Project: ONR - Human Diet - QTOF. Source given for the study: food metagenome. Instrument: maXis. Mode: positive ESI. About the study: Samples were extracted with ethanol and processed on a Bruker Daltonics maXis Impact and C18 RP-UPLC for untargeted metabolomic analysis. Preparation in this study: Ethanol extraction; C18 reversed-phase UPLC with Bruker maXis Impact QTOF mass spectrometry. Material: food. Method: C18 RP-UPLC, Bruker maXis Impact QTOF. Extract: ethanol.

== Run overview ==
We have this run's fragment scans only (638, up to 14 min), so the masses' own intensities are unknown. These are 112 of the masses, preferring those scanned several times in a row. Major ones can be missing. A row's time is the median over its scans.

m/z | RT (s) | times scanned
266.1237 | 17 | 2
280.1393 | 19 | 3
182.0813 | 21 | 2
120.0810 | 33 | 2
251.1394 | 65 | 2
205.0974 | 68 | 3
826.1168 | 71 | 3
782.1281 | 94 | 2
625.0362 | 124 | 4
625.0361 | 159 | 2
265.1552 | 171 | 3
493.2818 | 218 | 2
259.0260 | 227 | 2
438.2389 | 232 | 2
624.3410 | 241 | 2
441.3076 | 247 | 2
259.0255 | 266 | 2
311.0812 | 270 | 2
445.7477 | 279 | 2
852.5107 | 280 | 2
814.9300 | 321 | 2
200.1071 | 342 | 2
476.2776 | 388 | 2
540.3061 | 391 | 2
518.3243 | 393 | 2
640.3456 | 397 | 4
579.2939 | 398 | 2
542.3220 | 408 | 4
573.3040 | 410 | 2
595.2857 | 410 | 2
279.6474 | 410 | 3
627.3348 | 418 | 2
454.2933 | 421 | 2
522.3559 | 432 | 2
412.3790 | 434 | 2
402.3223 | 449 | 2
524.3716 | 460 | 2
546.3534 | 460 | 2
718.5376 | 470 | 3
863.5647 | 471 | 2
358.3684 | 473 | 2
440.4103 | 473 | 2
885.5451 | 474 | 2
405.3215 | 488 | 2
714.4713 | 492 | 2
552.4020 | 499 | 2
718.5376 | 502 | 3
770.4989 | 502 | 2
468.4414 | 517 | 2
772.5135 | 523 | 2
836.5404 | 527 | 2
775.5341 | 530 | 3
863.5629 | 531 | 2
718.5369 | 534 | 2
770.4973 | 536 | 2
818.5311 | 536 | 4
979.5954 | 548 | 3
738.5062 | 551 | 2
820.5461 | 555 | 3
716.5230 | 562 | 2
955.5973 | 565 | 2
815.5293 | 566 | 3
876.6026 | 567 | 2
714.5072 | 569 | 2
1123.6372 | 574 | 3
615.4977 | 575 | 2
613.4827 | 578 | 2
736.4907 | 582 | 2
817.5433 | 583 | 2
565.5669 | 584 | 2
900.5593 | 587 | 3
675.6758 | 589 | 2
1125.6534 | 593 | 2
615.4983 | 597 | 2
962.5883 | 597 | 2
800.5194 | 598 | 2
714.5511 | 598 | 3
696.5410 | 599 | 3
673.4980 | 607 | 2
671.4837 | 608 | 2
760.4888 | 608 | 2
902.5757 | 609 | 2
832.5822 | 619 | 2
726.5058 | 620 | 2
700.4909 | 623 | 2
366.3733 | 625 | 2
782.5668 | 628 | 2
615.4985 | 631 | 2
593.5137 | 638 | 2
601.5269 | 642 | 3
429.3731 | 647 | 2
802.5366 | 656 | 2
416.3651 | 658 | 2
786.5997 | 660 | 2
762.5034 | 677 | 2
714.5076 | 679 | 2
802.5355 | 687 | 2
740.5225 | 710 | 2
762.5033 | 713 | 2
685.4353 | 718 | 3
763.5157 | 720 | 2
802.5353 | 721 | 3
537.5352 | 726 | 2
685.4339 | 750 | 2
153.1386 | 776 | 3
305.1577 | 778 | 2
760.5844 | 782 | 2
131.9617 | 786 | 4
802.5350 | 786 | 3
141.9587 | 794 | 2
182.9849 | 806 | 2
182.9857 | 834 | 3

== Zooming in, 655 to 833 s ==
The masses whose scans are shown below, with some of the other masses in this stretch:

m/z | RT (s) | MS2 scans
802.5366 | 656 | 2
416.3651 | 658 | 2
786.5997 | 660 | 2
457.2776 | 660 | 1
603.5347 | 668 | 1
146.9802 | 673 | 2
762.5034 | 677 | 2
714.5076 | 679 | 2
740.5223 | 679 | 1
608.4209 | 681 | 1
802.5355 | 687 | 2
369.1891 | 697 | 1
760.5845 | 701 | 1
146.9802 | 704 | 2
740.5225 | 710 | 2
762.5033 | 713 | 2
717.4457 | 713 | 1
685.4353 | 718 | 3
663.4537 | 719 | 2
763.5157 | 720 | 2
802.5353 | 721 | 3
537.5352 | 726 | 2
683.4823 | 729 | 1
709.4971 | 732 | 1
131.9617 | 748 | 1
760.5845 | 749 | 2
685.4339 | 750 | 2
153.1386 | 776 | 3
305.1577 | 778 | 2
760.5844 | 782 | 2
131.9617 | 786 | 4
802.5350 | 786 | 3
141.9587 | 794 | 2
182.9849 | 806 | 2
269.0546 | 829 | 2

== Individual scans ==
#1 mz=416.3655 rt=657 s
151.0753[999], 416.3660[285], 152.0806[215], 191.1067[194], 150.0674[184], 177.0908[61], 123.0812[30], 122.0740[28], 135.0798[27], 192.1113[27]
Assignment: Candidate ion formulas, none certain: C24H51NO2P+ 0.14.

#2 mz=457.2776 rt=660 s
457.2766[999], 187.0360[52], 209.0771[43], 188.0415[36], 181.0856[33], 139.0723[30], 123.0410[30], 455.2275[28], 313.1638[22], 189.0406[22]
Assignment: Tentative composition C22H42NaO8+. This scan alone may not settle the call.

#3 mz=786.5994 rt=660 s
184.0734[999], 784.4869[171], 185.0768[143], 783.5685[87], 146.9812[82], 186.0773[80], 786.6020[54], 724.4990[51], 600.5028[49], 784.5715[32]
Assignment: Tentative composition C44H85NO8P+. This scan alone may not settle the call. Confidence 0.82.
Fragment ions: 184.0734 = C5H15NO4P+; 786.6020 = C44H85NO8P+ (precursor)

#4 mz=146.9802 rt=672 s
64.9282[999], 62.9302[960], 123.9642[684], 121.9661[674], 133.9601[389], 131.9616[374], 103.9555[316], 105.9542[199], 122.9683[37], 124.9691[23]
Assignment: Likely inorganic or metal-containing ion. Confidence 0.80.

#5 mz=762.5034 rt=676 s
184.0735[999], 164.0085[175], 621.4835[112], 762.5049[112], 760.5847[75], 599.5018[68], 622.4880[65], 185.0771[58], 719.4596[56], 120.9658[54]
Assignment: Tentative composition C41H74NNaO8P+. Confidence 0.64. Class: Glycerophospholipids.
Fragment ions: 164.0085 = C2H8NNaO4P+; 599.5018 = C37H68NaO4+; 762.5049 = C41H74NNaO8P+ (precursor)

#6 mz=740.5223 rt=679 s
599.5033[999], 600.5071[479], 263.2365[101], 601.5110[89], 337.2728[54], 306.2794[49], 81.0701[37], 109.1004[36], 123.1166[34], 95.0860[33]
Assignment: phosphatidylethanolamine; PE 36:4; C41H74NO8P; [M+H]+.
Fragment ions: 263.2365 = C18H31O+; 306.2794 = C20H36NO+; 599.5033 = C39H67O4+

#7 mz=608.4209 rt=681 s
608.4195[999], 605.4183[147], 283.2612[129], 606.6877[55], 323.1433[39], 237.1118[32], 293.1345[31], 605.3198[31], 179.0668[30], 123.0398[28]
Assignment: Tentative composition C36H60NNaO3P+. This ion alone may not settle the call.

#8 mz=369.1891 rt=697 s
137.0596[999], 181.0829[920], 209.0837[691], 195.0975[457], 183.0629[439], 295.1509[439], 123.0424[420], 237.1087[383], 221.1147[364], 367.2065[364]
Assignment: C17H30NaO7+; most likely C17H30O7 as [M+Na]+. No structure assigned. This scan alone may not settle the call. Confidence 0.84.
Fragment ions: 123.0424 = C5H8NaO2+; 137.0596 = C8H9O2+; 181.0829 = C8H14NaO3+; 183.0629 = C7H12NaO4+; 221.1147 = C11H18NaO3+

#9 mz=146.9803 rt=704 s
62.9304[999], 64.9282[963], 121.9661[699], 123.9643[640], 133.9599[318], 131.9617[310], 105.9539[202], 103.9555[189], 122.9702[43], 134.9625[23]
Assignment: Likely inorganic or metal-containing ion. Confidence 0.80.

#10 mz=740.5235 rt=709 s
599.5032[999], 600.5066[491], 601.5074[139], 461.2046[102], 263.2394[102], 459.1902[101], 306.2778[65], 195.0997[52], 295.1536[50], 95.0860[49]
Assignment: Level 3: PE 36:4 | C41H74NO8P | [M+H]+. Only the total of carbons and double bonds is known.
Fragment ions: 95.0860 = C7H11+; 295.1536 = C16H23O5+; 599.5032 = C39H67O4+

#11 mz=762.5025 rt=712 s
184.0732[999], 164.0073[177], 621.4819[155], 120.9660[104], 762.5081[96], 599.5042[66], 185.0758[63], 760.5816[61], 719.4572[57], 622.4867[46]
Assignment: Elutes with scan 10, and together they fit one molecule, C41H74NO8P, as [M+H]+ there and [M+Na]+ here. So this ion is probably C41H74NNaO8P+.
Fragment ions: 164.0073 = C6H5NaO4+•; 599.5042 = C39H67O4+; 762.5081 = C41H74NNaO8P+ (precursor)

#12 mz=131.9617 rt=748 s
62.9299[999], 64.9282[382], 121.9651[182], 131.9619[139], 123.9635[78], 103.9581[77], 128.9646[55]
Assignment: Likely inorganic or metal-containing ion. Confidence 0.80.

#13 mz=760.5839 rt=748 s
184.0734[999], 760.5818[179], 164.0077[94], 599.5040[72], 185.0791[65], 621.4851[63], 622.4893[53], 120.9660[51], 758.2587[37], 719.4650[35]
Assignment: Lipid: PC 34:1 (C42H82NO8P, [M+H]+).
Fragment ions: 184.0734 = C5H15NO4P+; 599.5040 = C39H67O4+; 621.4851 = C34H70O7P+; 760.5818 = C42H83NO8P+ (precursor)

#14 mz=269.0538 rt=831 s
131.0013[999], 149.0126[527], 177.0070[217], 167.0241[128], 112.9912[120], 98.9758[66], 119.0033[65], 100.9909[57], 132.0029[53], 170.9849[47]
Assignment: Likely metal adduct ion. Confidence 0.70.

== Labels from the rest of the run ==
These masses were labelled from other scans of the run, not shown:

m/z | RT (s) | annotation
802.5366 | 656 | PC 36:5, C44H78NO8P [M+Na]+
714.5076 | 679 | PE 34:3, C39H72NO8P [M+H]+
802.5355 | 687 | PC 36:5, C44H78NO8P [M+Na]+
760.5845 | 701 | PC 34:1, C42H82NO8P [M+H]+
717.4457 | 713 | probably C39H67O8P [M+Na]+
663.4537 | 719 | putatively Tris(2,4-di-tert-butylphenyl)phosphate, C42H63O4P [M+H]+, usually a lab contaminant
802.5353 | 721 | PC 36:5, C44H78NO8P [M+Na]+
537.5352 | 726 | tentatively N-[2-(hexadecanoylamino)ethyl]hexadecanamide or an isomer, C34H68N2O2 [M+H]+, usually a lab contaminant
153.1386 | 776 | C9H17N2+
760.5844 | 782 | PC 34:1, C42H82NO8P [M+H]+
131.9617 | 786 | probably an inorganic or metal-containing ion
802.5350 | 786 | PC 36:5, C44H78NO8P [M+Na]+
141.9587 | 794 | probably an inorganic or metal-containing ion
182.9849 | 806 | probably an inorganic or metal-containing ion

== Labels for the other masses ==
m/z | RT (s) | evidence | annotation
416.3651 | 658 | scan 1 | no label
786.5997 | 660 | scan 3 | tentatively C44H85NO8P+
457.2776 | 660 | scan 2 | tentatively C22H42NaO8+
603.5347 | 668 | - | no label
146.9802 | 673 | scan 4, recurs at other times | probably an inorganic or metal-containing ion (perhaps background, or a peak's tail)
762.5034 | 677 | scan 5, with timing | probably [M+Na]+ of the molecule that gives 740.5223 (PE 36:4)
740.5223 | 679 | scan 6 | PE 36:4, C41H74NO8P [M+H]+
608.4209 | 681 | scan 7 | tentatively C36H60NNaO3P+
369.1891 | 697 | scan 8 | probably C17H30O7 [M+Na]+
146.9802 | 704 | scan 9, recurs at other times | probably an inorganic or metal-containing ion (perhaps background, or a peak's tail)
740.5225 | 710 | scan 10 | PE 36:4, C41H74NO8P [M+H]+
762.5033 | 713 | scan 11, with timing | probably [M+Na]+ of the molecule that gives 740.5225 (PE 36:4)
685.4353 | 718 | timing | probably [M+Na]+ of the molecule that gives 663.4537 (putatively Tris(2,4-di-tert-butylphenyl)phosphate), usually a lab contaminant
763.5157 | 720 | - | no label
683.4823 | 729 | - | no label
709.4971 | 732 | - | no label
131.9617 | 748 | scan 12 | probably an inorganic or metal-containing ion
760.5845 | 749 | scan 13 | PC 34:1, C42H82NO8P [M+H]+
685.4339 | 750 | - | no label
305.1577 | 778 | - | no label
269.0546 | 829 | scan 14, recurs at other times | probably a metal adduct ion (perhaps background, or a peak's tail)

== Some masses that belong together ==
- At 679 s, 2 masses probably come from one molecule, PE 36:4 (C41H74NO8P): 740.5223 [M+H]+ and 762.5034 [M+Na]+.
- At 710 s, 2 masses probably come from one molecule, PE 36:4 (C41H74NO8P): 740.5225 [M+H]+ and 762.5033 [M+Na]+.
- At 719 s, 2 masses probably come from one molecule, putatively Tris(2,4-di-tert-butylphenyl)phosphate (C42H63O4P), usually a lab contaminant: 663.4537 [M+H]+ and 685.4353 [M+Na]+.